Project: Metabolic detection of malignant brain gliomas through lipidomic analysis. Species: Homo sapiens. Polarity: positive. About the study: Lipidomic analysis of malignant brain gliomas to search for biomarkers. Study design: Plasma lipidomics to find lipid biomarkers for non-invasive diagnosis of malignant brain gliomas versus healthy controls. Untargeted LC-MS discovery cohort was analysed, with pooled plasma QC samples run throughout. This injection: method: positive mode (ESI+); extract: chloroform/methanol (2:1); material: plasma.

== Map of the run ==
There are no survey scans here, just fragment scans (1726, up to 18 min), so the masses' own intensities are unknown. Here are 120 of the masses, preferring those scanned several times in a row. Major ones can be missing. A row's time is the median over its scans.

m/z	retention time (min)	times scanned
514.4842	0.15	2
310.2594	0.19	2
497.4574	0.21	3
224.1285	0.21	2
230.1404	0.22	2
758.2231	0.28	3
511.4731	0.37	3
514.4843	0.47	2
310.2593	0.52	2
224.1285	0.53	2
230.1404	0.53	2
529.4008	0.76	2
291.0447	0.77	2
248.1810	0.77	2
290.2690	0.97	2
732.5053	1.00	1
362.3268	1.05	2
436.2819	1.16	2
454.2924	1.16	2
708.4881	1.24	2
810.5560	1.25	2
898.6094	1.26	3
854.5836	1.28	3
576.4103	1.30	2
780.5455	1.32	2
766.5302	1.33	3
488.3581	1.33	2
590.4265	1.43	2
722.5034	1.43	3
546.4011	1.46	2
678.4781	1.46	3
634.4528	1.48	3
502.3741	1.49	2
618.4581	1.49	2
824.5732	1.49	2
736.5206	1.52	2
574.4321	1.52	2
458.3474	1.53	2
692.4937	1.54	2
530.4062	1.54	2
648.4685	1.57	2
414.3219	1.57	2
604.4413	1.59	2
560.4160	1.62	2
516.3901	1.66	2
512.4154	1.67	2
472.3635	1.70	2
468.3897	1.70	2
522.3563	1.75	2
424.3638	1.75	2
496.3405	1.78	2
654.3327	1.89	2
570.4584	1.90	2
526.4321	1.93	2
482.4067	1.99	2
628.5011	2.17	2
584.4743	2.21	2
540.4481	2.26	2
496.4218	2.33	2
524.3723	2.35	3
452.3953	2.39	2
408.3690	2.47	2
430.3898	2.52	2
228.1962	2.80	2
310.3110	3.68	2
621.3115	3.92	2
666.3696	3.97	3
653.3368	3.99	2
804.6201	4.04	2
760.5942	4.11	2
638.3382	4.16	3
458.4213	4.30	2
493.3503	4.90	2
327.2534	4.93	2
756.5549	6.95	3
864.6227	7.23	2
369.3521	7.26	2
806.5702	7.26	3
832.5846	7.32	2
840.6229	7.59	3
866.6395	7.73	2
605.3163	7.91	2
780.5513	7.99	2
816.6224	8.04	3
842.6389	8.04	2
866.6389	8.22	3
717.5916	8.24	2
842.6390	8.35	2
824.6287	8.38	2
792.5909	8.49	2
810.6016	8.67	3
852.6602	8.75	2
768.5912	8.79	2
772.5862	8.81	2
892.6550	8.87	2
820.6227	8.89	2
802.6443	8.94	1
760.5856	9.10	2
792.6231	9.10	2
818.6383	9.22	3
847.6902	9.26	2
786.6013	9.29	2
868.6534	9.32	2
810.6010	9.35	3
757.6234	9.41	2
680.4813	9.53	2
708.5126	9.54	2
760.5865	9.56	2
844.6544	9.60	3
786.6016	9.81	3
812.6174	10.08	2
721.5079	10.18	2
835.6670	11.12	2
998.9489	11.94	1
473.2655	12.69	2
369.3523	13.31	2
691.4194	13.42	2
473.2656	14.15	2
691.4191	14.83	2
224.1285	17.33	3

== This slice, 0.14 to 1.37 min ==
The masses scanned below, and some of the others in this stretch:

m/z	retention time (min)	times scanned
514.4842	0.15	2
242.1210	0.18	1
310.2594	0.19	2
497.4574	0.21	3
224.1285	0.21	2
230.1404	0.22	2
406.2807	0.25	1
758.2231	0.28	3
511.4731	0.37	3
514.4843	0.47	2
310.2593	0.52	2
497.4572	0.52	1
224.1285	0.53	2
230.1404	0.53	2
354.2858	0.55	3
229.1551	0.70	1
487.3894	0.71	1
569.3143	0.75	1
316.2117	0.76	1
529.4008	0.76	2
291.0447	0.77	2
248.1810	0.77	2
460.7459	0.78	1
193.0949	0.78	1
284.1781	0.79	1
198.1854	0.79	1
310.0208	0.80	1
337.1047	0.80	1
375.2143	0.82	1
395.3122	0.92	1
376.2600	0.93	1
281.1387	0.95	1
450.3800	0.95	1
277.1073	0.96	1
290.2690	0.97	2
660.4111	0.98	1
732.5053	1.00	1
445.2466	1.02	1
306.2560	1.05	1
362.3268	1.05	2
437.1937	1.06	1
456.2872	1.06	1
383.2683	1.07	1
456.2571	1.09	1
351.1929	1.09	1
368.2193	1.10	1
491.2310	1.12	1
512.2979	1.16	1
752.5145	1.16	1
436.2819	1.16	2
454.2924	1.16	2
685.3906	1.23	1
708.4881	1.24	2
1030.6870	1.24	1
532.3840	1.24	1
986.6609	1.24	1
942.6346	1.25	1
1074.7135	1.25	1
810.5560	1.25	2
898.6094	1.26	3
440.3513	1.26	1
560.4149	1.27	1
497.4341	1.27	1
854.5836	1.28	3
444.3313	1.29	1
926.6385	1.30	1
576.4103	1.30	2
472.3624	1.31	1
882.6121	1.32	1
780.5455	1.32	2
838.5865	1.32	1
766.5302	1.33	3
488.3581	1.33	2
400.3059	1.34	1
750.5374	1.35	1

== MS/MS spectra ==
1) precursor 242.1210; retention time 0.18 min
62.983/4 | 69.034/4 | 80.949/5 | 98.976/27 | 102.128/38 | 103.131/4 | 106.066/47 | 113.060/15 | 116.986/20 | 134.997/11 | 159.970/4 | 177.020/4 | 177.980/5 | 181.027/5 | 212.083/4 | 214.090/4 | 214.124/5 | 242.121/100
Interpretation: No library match. No formula scored well. Low-mass fragments fit 113.060 C6H9O2+, 106.066 C7H8N+, 102.128 C6H16N+, 69.034 C4H5O+.

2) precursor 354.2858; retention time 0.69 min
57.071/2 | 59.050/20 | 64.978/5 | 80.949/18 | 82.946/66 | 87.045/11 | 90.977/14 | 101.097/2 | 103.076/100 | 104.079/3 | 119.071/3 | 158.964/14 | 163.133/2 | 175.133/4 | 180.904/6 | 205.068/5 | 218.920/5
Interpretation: [M+NH4]+ of C17H36O6; best candidate, uncertain: CCCCOCCOCCOCOCCOCCOCCCC. Estimated probability 0.60.
Candidates for C17H36O6 [M+NH4]+, with the chance of each:
- CCCCOCCOCCOCOCCOCCOCCCC: 60%
- none of these: 40%
Annotated peaks:
- 59.050 = C3H7O+
- 87.045 = C4H7O2+
- 103.076 = C5H11O2+
- 175.133 = C9H19O3+

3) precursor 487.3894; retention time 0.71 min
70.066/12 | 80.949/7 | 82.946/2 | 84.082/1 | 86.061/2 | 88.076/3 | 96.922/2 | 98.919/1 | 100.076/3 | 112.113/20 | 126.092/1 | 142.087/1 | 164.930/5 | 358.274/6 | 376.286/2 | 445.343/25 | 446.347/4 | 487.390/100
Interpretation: The ion is C30H51N2O3+.

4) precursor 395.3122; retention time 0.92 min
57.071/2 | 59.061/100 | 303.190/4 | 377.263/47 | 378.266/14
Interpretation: Tentative composition C19H43N2O6+. This ion alone may not settle the call. Estimated probability 0.81.
Annotated peaks:
- 59.061 = C2H7N2+

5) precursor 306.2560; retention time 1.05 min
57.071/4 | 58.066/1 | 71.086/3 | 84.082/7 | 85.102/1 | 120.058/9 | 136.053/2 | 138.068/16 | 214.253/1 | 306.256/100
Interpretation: [M]+ of C17H37ClNO; probably (3-chloro-2-hydroxypropyl)-dodecyl-dimethylazanium, CCCCCCCCCCCC[N+](C)(C)CC(O)CCl or a near isomer. Estimated probability 0.72.
Annotated peaks:
- 57.071 = C4H9+
- 58.066 = C3H8N+
- 71.086 = C5H11+
- 84.082 = C5H10N+
- 85.102 = C6H13+
- 120.058 = C5H11ClN+ loss of C12H26O
- 136.053 = C5H11ClNO+ loss of C12H26
- 138.068 = C5H13ClNO+ loss of C12H24
- 306.256 = precursor

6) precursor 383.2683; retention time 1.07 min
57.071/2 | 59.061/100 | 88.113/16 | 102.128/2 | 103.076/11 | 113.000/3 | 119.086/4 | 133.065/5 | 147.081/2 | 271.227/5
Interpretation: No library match. No formula scored well. Low-mass fragments fit 103.076 C5H11O2+, 88.113 C5H14N+.

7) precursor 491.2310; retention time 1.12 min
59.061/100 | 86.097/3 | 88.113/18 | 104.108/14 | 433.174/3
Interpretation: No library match. No formula scored well. Low-mass fragments fit 104.108 C5H14NO+, 88.113 C5H14N+.

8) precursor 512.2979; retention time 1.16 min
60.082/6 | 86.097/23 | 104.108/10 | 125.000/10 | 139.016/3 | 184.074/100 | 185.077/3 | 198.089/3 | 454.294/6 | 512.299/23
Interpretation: Tentatively the lipid PC 15:0;O (C23H46NO9P, [M+H]+). Estimated probability 0.68.
Annotated peaks:
- 60.082 = C3H10N+
- 86.097 = C5H12N+
- 104.108 = C5H14NO+
- 125.000 = C2H6O4P+
- 184.074 = C5H15NO4P+
- 454.294 = C21H45NO7P+ loss of C2H2O2
- 512.299 = precursor

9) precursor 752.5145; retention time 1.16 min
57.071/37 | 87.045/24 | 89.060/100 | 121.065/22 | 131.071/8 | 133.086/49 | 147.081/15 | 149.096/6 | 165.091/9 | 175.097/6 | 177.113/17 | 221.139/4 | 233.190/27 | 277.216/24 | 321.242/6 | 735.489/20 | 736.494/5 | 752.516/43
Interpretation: [M+NH4]+ of C38H70O13, probably CC(C)(C)CC(C)(C)c1ccc(OCCOCCOCCOCCOCCOCCOCCOCCOCCOCCOCCOCCO)cc1. Estimated probability 0.74. Likely class: Benzene and substituted derivatives.
Candidates for C38H70O13 [M+NH4]+, with the chance of each:
- CC(C)(C)CC(C)(C)c1ccc(OCCOCCOCCOCCOCCOCCOCCOCCOCCOCCOCCOCCO)cc1: 74%
- CCCCCCCCc1ccc(OCCOCCOCCOCCOCCOCCOCCOCCOCCOCCOCCOCCO)cc1: 4%
- none of these: 22%
Annotated peaks:
- 57.071 = C4H9+ (piece *C(C)(C)C)
- 87.045 = C4H7O2+
- 89.060 = C4H9O2+ (piece *CCOCCO)
- 121.065 = C8H9O+
- 131.071 = C6H11O3+
- 133.086 = C6H13O3+ (piece *CCOCCOCCO)
- 147.081 = C10H11O+
- 149.096 = C10H13O+
- 165.091 = C10H13O2+
- 175.097 = C8H15O4+
- 177.113 = C8H17O4+ (piece *CCOCCOCCOCCO)
- 221.139 = C10H21O5+ (piece *CCOCCOCCOCCOCCO)
- 233.190 = C16H25O+ (piece *CCOc1ccc(C(C)(C)CC(C)(C)C)cc1)
- 752.516 = precursor

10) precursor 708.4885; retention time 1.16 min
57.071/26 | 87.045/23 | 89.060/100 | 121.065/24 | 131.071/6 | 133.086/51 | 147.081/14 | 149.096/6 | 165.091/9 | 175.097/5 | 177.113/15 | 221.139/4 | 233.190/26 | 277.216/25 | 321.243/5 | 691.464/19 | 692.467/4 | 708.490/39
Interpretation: [M+NH4]+ of C36H66O12; best candidate, uncertain: Octoxynol-11, CC(C)(C)CC(C)(C)c1ccc(OCCOCCOCCOCCOCCOCCOCCOCCOCCOCCOCCO)cc1. Estimated probability 0.64. Likely class: Benzene and substituted derivatives.
Candidates for C36H66O12 [M+NH4]+, with the chance of each:
- Octoxynol-11, CC(C)(C)CC(C)(C)c1ccc(OCCOCCOCCOCCOCCOCCOCCOCCOCCOCCOCCO)cc1: 64%
- CCCCCCCCc1ccc(OCCOCCOCCOCCOCCOCCOCCOCCOCCOCCOCCO)cc1: 3%
- none of these: 33%
Annotated peaks:
- 57.071 = C4H9+
- 87.045 = C4H7O2+
- 89.060 = C4H9O2+
- 121.065 = C8H9O+
- 131.071 = C6H11O3+
- 133.086 = C6H13O3+
- 147.081 = C10H11O+
- 149.096 = C10H13O+
- 165.091 = C10H13O2+
- 175.097 = C8H15O4+
- 177.113 = C8H17O4+
- 233.190 = C16H25O+
- 708.490 = precursor

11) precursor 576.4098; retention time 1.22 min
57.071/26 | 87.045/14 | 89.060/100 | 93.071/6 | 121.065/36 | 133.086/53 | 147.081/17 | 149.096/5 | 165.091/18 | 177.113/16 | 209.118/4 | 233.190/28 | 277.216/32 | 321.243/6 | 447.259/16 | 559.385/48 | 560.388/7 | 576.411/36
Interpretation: [M+NH4]+ of C30H54O9; best candidate, uncertain: Anapoe-X-114, CC(C)(C)CC(C)(C)c1ccc(OCCOCCOCCOCCOCCOCCOCCOCCO)cc1. Estimated probability 0.54.
Candidates for C30H54O9 [M+NH4]+, with the chance of each:
- Anapoe-X-114, CC(C)(C)CC(C)(C)c1ccc(OCCOCCOCCOCCOCCOCCOCCOCCO)cc1: 54%
- CCCCCCCCc1ccc(OCCOCCOCCOCCOCCOCCOCCOCCO)cc1: 11%
- none of these: 35%
Annotated peaks:
- 57.071 = C4H9+
- 87.045 = C4H7O2+
- 89.060 = C4H9O2+
- 93.071 = C7H9+
- 121.065 = C8H9O+
- 133.086 = C6H13O3+
- 147.081 = C10H11O+
- 149.096 = C10H13O+
- 165.091 = C10H13O2+
- 177.113 = C8H17O4+
- 209.118 = C12H17O3+
- 233.190 = C16H25O+
- 576.411 = precursor

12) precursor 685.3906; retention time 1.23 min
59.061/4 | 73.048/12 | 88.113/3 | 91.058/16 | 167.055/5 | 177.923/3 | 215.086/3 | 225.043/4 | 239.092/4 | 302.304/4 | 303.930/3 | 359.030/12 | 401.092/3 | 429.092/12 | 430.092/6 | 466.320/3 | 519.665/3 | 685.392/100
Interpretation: Reads as siloxane background ion. Estimated probability 0.95.

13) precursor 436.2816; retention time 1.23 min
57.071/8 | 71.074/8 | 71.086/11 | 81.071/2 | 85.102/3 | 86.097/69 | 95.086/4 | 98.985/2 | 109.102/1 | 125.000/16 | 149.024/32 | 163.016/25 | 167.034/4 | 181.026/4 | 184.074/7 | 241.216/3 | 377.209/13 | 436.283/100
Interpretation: Tentative composition C21H43NO6P+. This ion alone may not settle the call. Estimated probability 0.71.
Annotated peaks:
- 57.071 = C4H9+
- 71.086 = C5H11+
- 85.102 = C6H13+
- 86.097 = C5H12N+
- 95.086 = C7H11+
- 125.000 = C2H6O4P+
- 149.024 = C8H5O3+
- 163.016 = C5H8O4P+
- 181.026 = C5H10O5P+
- 184.074 = C5H15NO4P+
- 436.283 = precursor

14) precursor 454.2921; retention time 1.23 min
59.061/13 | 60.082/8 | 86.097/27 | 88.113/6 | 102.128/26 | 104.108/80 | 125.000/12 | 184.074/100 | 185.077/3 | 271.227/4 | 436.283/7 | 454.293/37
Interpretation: [M+H]+ of LPC 13:0, C21H44NO7P (rule-based lipid annotation).
Annotated peaks:
- 60.082 = C3H10N+
- 86.097 = C5H12N+
- 88.113 = C5H14N+
- 102.128 = C6H16N+
- 104.108 = C5H14NO+
- 125.000 = C2H6O4P+
- 184.074 = C5H15NO4P+
- 271.227 = C16H31O3+ loss of C5H14NO4P
- 454.293 = precursor

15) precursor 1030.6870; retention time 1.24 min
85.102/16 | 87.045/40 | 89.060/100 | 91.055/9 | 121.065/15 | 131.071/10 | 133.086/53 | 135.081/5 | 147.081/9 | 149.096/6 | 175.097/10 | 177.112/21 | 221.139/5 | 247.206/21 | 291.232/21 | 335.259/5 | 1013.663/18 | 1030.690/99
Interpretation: [M+NH4]+ of C51H96O19, probably CCCCCCCCCc1ccc(OCCOCCOCCOCCOCCOCCOCCOCCOCCOCCOCCOCCOCCOCCOCCOCCOCCOCCO)cc1. Estimated probability 0.74.
Candidates for C51H96O19 [M+NH4]+, with the chance of each:
- CCCCCCCCCc1ccc(OCCOCCOCCOCCOCCOCCOCCOCCOCCOCCOCCOCCOCCOCCOCCOCCOCCOCCO)cc1: 74%
- none of these: 26%
Annotated peaks:
- 85.102 = C6H13+ (piece *CCCCCC)
- 87.045 = C4H7O2+
- 89.060 = C4H9O2+ (piece *CCOCCO)
- 91.055 = C7H7+ benzyl/tropylium
- 121.065 = C8H9O+
- 131.071 = C6H11O3+
- 133.086 = C6H13O3+ (piece *CCOCCOCCO)
- 135.081 = C9H11O+
- 147.081 = C10H11O+
- 149.096 = C10H13O+
- 175.097 = C8H15O4+
- 177.112 = C8H17O4+ (piece *CCOCCOCCOCCO)
- 221.139 = C10H21O5+ (piece *CCOCCOCCOCCOCCO)
- 247.206 = C17H27O+ (piece *CCOc1ccc(CCCCCCCCC)cc1)
- 291.232 = C19H31O2+ (piece *CCOCCOc1ccc(CCCCCCCCC)cc1)
- 335.259 = C21H35O3+ (piece *CCOCCOCCOc1ccc(CCCCCCCCC)cc1)
- 1030.690 = precursor

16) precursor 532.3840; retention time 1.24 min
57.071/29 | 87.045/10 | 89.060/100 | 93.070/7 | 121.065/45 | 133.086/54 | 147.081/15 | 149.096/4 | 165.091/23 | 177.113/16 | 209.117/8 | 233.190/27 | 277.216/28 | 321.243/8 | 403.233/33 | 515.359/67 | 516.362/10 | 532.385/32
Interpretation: [M+NH4]+ of C28H50O8, probably CC(C)(C)CC(C)(C)c1ccc(OCCOCCOCCOCCOCCOCCOCCO)cc1. Estimated probability 0.75. Likely class: Benzene and substituted derivatives.
Candidates for C28H50O8 [M+NH4]+, with the chance of each:
- CC(C)(C)CC(C)(C)c1ccc(OCCOCCOCCOCCOCCOCCOCCO)cc1: 75%
- none of these: 25%
Annotated peaks:
- 57.071 = C4H9+ (piece *C(C)(C)C)
- 87.045 = C4H7O2+
- 93.070 = C7H9+
- 121.065 = C8H9O+
- 147.081 = C10H11O+
- 149.096 = C10H13O+
- 165.091 = C10H13O2+
- 209.117 = C12H17O3+
- 532.385 = precursor

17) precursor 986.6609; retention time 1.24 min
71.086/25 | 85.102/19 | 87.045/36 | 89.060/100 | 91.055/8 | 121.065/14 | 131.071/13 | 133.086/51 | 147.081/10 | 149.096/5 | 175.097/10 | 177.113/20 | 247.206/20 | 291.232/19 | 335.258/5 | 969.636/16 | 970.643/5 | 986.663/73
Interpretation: Tentatively CCCCCCCCCc1ccc(OCCOCCOCCOCCOCCOCCOCCOCCOCCOCCOCCOCCOCCOCCOCCOCCOCCO)cc1 or a related isomer (C49H92O18, [M+NH4]+). Estimated probability 0.52. Likely class: Phenol ethers.
Candidates for C49H92O18 [M+NH4]+, with the chance of each:
- CCCCCCCCCc1ccc(OCCOCCOCCOCCOCCOCCOCCOCCOCCOCCOCCOCCOCCOCCOCCOCCOCCO)cc1: 37%
- CCCCCCC(C)(C)c1ccc(OCCOCCOCCOCCOCCOCCOCCOCCOCCOCCOCCOCCOCCOCCOCCOCCOCCO)cc1: 8%
- CCCCCC(C)(CC)c1ccc(OCCOCCOCCOCCOCCOCCOCCOCCOCCOCCOCCOCCOCCOCCOCCOCCOCCO)cc1: 7%
- none of these: 48%
Annotated peaks:
- 71.086 = C5H11+
- 85.102 = C6H13+
- 87.045 = C4H7O2+
- 89.060 = C4H9O2+
- 91.055 = C7H7+
- 121.065 = C8H9O+
- 131.071 = C6H11O3+
- 133.086 = C6H13O3+
- 147.081 = C10H11O+
- 149.096 = C10H13O+
- 175.097 = C8H15O4+
- 177.113 = C8H17O4+
- 986.663 = precursor

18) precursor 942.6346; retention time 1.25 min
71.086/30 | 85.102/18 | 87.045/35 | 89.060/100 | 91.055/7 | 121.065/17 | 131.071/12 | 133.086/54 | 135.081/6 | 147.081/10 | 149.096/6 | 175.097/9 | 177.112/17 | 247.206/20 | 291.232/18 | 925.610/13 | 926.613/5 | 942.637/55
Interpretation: Tentatively CCCCCCCCCc1ccc(OCCOCCOCCOCCOCCOCCOCCOCCOCCOCCOCCOCCOCCOCCOCCOCCO)cc1 or a related isomer (C47H88O17, [M+NH4]+). Estimated probability 0.52.
Candidates for C47H88O17 [M+NH4]+, with the chance of each:
- CCCCCCCCCc1ccc(OCCOCCOCCOCCOCCOCCOCCOCCOCCOCCOCCOCCOCCOCCOCCOCCO)cc1: 37%
- CCCCCCC(C)(C)c1ccc(OCCOCCOCCOCCOCCOCCOCCOCCOCCOCCOCCOCCOCCOCCOCCOCCO)cc1: 7%
- CCCCCC(C)(CC)c1ccc(OCCOCCOCCOCCOCCOCCOCCOCCOCCOCCOCCOCCOCCOCCOCCOCCO)cc1: 6%
- CCCC(C)(CC(C)C)c1ccc(OCCOCCOCCOCCOCCOCCOCCOCCOCCOCCOCCOCCOCCOCCOCCOCCO)cc1: 6%
- none of these: 44%
Annotated peaks:
- 71.086 = C5H11+
- 85.102 = C6H13+
- 87.045 = C4H7O2+
- 89.060 = C4H9O2+
- 91.055 = C7H7+
- 121.065 = C8H9O+
- 131.071 = C6H11O3+
- 133.086 = C6H13O3+
- 135.081 = C9H11O+
- 147.081 = C10H11O+
- 149.096 = C10H13O+
- 175.097 = C8H15O4+
- 177.112 = C8H17O4+
- 942.637 = precursor

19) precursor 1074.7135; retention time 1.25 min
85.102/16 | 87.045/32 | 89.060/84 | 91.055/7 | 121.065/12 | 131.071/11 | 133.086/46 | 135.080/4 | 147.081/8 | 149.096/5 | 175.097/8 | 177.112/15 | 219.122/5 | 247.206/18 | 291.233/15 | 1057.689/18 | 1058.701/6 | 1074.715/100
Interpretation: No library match. No formula scored well. Neutral losses: NH3 to 1057.689. Low-mass fragments fit 133.086 C6H13O3+, 131.071 C6H11O3+, 121.065 C8H9O+, 91.055 C7H7+, 89.060 C4H9O2+, 87.045 C4H7O2+, 85.102 C6H13+. Often a marker: 133.086 (polyethylene glycol unit), 89.060 (polyethylene glycol unit); isomers are possible.

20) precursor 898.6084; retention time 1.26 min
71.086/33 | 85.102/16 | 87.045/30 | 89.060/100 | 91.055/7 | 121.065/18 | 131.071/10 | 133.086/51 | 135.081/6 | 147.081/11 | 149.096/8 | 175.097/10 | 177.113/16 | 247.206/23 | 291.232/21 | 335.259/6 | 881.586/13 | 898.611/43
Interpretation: Tentatively CCCCCCCCCc1ccc(OCCOCCOCCOCCOCCOCCOCCOCCOCCOCCOCCOCCOCCOCCOCCO)cc1 or a related isomer (C45H84O16, [M+NH4]+). Estimated probability 0.52.
Candidates for C45H84O16 [M+NH4]+, with the chance of each:
- CCCCCCCCCc1ccc(OCCOCCOCCOCCOCCOCCOCCOCCOCCOCCOCCOCCOCCOCCOCCO)cc1: 39%
- CCC(C)CCC(CC)c1ccc(OCCOCCOCCOCCOCCOCCOCCOCCOCCOCCOCCOCCOCCOCCOCCO)cc1: 4%
- none of these: 57%
Annotated peaks:
- 71.086 = C5H11+
- 85.102 = C6H13+
- 87.045 = C4H7O2+
- 89.060 = C4H9O2+
- 91.055 = C7H7+
- 121.065 = C8H9O+
- 131.071 = C6H11O3+
- 133.086 = C6H13O3+
- 135.081 = C9H11O+
- 147.081 = C10H11O+
- 149.096 = C10H13O+
- 175.097 = C8H15O4+
- 177.113 = C8H17O4+
- 291.232 = C19H31O2+
- 881.586 = C45H85O16+ loss of NH3
- 898.611 = precursor

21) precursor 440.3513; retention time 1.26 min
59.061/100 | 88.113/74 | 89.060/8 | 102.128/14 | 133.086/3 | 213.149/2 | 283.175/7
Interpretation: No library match. No formula scored well. Low-mass fragments fit 102.128 C6H16N+, 89.060 C4H9O2+, 88.113 C5H14N+.

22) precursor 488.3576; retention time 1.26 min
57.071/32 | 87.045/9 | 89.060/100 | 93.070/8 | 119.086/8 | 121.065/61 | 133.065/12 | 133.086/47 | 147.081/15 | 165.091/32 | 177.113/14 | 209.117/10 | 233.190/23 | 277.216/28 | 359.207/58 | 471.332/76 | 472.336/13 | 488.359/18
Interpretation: [M+NH4]+ of C26H46O7, probably CC(C)(C)CC(C)(C)c1ccc(OCCOCCOCCOCCOCCOCCO)cc1. Estimated probability 0.78. Likely class: Benzene and substituted derivatives.
Candidates for C26H46O7 [M+NH4]+, with the chance of each:
- CC(C)(C)CC(C)(C)c1ccc(OCCOCCOCCOCCOCCOCCO)cc1: 78%
- none of these: 22%
Annotated peaks:
- 57.071 = C4H9+ (piece *C(C)(C)C)
- 87.045 = C4H7O2+
- 93.070 = C7H9+
- 119.086 = C9H11+
- 121.065 = C8H9O+
- 133.065 = C9H9O+
- 147.081 = C10H11O+
- 165.091 = C10H13O2+
- 209.117 = C12H17O3+
- 233.190 = C16H25O+ (piece *CCOc1ccc(C(C)(C)CC(C)(C)C)cc1)
- 488.359 = precursor

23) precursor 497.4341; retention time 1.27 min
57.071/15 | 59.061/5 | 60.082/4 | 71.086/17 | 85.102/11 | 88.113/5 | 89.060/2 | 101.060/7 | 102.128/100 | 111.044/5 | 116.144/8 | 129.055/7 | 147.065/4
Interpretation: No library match. No formula scored well. Low-mass fragments fit 129.055 C6H9O3+, 116.144 C7H18N+, 102.128 C6H16N+, 101.060 C5H9O2+, 88.113 C5H14N+, 85.102 C6H13+, 71.086 C5H11+.

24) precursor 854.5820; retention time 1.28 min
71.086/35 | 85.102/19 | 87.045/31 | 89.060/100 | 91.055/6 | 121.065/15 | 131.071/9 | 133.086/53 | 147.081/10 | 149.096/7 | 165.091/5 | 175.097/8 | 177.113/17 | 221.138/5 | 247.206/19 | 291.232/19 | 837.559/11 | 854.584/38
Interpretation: Tentatively CCCCCCCCCc1ccc(OCCOCCOCCOCCOCCOCCOCCOCCOCCOCCOCCOCCOCCOCCO)cc1 or a related isomer (C43H80O15, [M+NH4]+). Estimated probability 0.52. Likely class: Phenol ethers.
Candidates for C43H80O15 [M+NH4]+, with the chance of each:
- CCCCCCCCCc1ccc(OCCOCCOCCOCCOCCOCCOCCOCCOCCOCCOCCOCCOCCOCCO)cc1: 33%
- CCC(C)CCC(CC)c1ccc(OCCOCCOCCOCCOCCOCCOCCOCCOCCOCCOCCOCCOCCOCCO)cc1: 6%
- CCCCCCC(C)(C)c1ccc(OCCOCCOCCOCCOCCOCCOCCOCCOCCOCCOCCOCCOCCOCCO)cc1: 4%
- none of these: 57%
Annotated peaks:
- 71.086 = C5H11+
- 85.102 = C6H13+
- 87.045 = C4H7O2+
- 89.060 = C4H9O2+
- 91.055 = C7H7+
- 121.065 = C8H9O+
- 131.071 = C6H11O3+
- 133.086 = C6H13O3+
- 147.081 = C10H11O+
- 149.096 = C10H13O+
- 165.091 = C10H13O2+
- 175.097 = C8H15O4+
- 177.113 = C8H17O4+
- 837.559 = C43H81O15+ loss of NH3
- 854.584 = precursor

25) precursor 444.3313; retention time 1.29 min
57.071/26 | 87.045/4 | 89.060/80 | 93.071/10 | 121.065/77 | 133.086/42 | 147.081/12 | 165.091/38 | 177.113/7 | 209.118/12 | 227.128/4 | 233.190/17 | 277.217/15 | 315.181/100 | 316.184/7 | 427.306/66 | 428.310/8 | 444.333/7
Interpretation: The ion is C24H46NO6+. Estimated probability 1.00. Likely class: Benzene and substituted derivatives.
Annotated peaks:
- 57.071 = C4H9+
- 93.071 = C7H9+
- 121.065 = C8H9O+
- 147.081 = C10H11O+
- 165.091 = C10H13O2+
- 209.118 = C12H17O3+
- 233.190 = C16H25O+
- 427.306 = C24H43O6+ loss of NH3
- 444.333 = precursor

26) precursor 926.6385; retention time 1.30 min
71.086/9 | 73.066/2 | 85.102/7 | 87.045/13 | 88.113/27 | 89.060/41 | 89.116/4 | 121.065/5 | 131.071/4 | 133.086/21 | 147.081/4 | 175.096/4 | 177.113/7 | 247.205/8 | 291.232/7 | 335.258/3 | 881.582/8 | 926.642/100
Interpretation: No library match. No formula scored well. Neutral losses: C2H7N to 881.582. Low-mass fragments fit 133.086 C6H13O3+, 131.071 C6H11O3+, 121.065 C8H9O+, 89.060 C4H9O2+, 88.113 C5H14N+, 87.045 C4H7O2+, 85.102 C6H13+, 71.086 C5H11+. Often a marker: 133.086 (polyethylene glycol unit), 89.060 (polyethylene glycol unit); isomers are possible.

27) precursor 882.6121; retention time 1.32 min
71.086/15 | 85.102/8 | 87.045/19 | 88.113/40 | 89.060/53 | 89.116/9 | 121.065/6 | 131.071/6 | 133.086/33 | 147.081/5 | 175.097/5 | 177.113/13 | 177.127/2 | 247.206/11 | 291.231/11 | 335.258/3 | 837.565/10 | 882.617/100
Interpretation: Tentative composition C52H84NO10+. This ion alone may not settle the call. Estimated probability 0.56.
Annotated peaks:
- 71.086 = C5H11+
- 85.102 = C6H13+
- 87.045 = C4H7O2+
- 88.113 = C5H14N+
- 121.065 = C8H9O+
- 131.071 = C6H11O3+
- 147.081 = C10H11O+
- 175.097 = C8H15O4+
- 882.617 = precursor

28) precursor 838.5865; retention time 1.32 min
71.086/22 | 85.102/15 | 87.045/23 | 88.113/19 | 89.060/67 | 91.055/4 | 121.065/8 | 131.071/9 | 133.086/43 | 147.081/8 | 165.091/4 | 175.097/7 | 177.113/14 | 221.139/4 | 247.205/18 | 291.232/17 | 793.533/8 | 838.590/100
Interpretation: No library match. No formula scored well. Neutral losses: C2H7N to 793.533. Low-mass fragments fit 133.086 C6H13O3+, 131.071 C6H11O3+, 121.065 C8H9O+, 91.055 C7H7+, 89.060 C4H9O2+, 88.113 C5H14N+, 87.045 C4H7O2+, 85.102 C6H13+, 71.086 C5H11+. Often a marker: 133.086 (polyethylene glycol unit), 89.060 (polyethylene glycol unit); isomers are possible.

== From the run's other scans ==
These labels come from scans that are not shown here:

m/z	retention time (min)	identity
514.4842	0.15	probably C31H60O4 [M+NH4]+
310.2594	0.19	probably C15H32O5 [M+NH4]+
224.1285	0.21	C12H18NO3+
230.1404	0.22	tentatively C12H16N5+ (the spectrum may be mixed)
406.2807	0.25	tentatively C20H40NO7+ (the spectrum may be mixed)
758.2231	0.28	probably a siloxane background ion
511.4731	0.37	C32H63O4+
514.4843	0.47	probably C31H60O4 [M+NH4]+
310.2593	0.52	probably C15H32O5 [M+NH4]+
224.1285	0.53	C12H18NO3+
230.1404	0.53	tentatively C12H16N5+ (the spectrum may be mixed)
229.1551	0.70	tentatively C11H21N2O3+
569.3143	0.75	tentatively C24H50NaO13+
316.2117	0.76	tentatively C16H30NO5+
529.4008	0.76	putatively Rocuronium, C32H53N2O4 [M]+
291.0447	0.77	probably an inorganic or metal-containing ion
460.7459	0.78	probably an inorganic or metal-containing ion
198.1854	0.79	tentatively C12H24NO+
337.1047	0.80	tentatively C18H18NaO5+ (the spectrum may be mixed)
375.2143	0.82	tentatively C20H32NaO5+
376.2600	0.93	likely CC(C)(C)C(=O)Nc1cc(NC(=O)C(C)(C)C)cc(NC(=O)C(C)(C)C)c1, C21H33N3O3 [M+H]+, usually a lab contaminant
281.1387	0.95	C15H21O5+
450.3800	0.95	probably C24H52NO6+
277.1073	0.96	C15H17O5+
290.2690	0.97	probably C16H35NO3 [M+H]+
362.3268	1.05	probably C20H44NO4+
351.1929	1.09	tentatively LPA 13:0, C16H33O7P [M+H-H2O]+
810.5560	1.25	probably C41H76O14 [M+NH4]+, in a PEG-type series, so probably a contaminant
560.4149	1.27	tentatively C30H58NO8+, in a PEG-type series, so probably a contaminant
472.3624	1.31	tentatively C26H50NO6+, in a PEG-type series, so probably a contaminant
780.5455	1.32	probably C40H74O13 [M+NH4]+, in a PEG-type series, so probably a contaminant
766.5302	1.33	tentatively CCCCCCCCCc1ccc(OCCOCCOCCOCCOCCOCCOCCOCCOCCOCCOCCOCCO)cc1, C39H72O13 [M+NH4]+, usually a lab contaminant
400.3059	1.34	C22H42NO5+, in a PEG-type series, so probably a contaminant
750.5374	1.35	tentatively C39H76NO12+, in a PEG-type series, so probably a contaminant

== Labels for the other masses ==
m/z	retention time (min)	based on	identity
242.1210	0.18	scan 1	unlabelled
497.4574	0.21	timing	probably [M+H]+ of the molecule that gives 514.4842 (C31H60O4)
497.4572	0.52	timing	probably [M+H]+ of the molecule that gives 514.4843 (C31H60O4)
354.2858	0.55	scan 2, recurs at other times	tentatively CCCCOCCOCCOCOCCOCCOCCCC, C17H36O6 [M+NH4]+, usually a lab contaminant (perhaps background, or a peak's tail)
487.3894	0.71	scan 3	probably C30H51N2O3+
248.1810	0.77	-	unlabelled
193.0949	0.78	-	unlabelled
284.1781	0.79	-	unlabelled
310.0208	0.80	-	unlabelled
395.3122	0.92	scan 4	tentatively C19H43N2O6+
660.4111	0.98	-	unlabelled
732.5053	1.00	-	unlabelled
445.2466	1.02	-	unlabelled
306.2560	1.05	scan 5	likely (3-chloro-2-hydroxypropyl)-dodecyl-dimethylazanium or an isomer, C17H37ClNO [M]+, usually a lab contaminant
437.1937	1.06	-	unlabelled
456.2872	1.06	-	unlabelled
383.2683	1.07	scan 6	unlabelled
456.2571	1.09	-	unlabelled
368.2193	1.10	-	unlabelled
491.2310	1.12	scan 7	unlabelled
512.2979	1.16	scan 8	tentatively PC 15:0;O, C23H46NO9P [M+H]+
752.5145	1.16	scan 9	likely CC(C)(C)CC(C)(C)c1ccc(OCCOCCOCCOCCOCCOCCOCCOCCOCCOCCOCCOCCO)cc1, C38H70O13 [M+NH4]+, usually a lab contaminant
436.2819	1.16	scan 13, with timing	probably [M+H-H2O]+ of the molecule that gives 454.2924 (LPC 13:0)
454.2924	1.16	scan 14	LPC 13:0, C21H44NO7P [M+H]+
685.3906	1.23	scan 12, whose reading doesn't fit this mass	unlabelled
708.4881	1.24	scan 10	tentatively Octoxynol-11, C36H66O12 [M+NH4]+, usually a lab contaminant
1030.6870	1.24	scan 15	likely CCCCCCCCCc1ccc(OCCOCCOCCOCCOCCOCCOCCOCCOCCOCCOCCOCCOCCOCCOCCOCCOCCOCCO)cc1, C51H96O19 [M+NH4]+, usually a lab contaminant
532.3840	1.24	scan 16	likely CC(C)(C)CC(C)(C)c1ccc(OCCOCCOCCOCCOCCOCCOCCO)cc1, C28H50O8 [M+NH4]+, usually a lab contaminant
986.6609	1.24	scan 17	tentatively CCCCCCCCCc1ccc(OCCOCCOCCOCCOCCOCCOCCOCCOCCOCCOCCOCCOCCOCCOCCOCCOCCO)cc1 or an isomer, C49H92O18 [M+NH4]+, usually a lab contaminant
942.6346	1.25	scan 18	tentatively CCCCCCCCCc1ccc(OCCOCCOCCOCCOCCOCCOCCOCCOCCOCCOCCOCCOCCOCCOCCOCCO)cc1 or an isomer, C47H88O17 [M+NH4]+, usually a lab contaminant
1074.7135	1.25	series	probably an ethoxylated polymer, in a series with steps of C2H4O
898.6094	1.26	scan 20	tentatively CCCCCCCCCc1ccc(OCCOCCOCCOCCOCCOCCOCCOCCOCCOCCOCCOCCOCCOCCOCCO)cc1 or an isomer, C45H84O16 [M+NH4]+, usually a lab contaminant
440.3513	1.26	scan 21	unlabelled
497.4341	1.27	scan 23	unlabelled
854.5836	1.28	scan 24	tentatively CCCCCCCCCc1ccc(OCCOCCOCCOCCOCCOCCOCCOCCOCCOCCOCCOCCOCCOCCO)cc1 or an isomer, C43H80O15 [M+NH4]+, usually a lab contaminant
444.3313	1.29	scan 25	C24H46NO6+, in a PEG-type series, so probably a contaminant
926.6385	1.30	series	probably an ethoxylated polymer, in a series with steps of C2H4O
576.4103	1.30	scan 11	tentatively Anapoe-X-114, C30H54O9 [M+NH4]+, usually a lab contaminant
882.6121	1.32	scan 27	tentatively C52H84NO10+, in a PEG-type series, so probably a contaminant
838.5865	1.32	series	probably an ethoxylated polymer, in a series with steps of C2H4O
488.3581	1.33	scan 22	likely CC(C)(C)CC(C)(C)c1ccc(OCCOCCOCCOCCOCCOCCO)cc1, C26H46O7 [M+NH4]+, usually a lab contaminant

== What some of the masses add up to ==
- At 0.15 min, 2 masses probably come from one molecule, C31H60O4: 514.4842 [M+NH4]+ and 497.4574 [M+H]+.
- At 0.47 min, 2 masses probably come from one molecule, C31H60O4: 514.4843 [M+NH4]+ and 497.4572 [M+H]+.
- At 1.16 min, 2 masses probably come from one molecule, LPC 13:0 (C21H44NO7P): 454.2924 [M+H]+ and 436.2819 [M+H-H2O]+.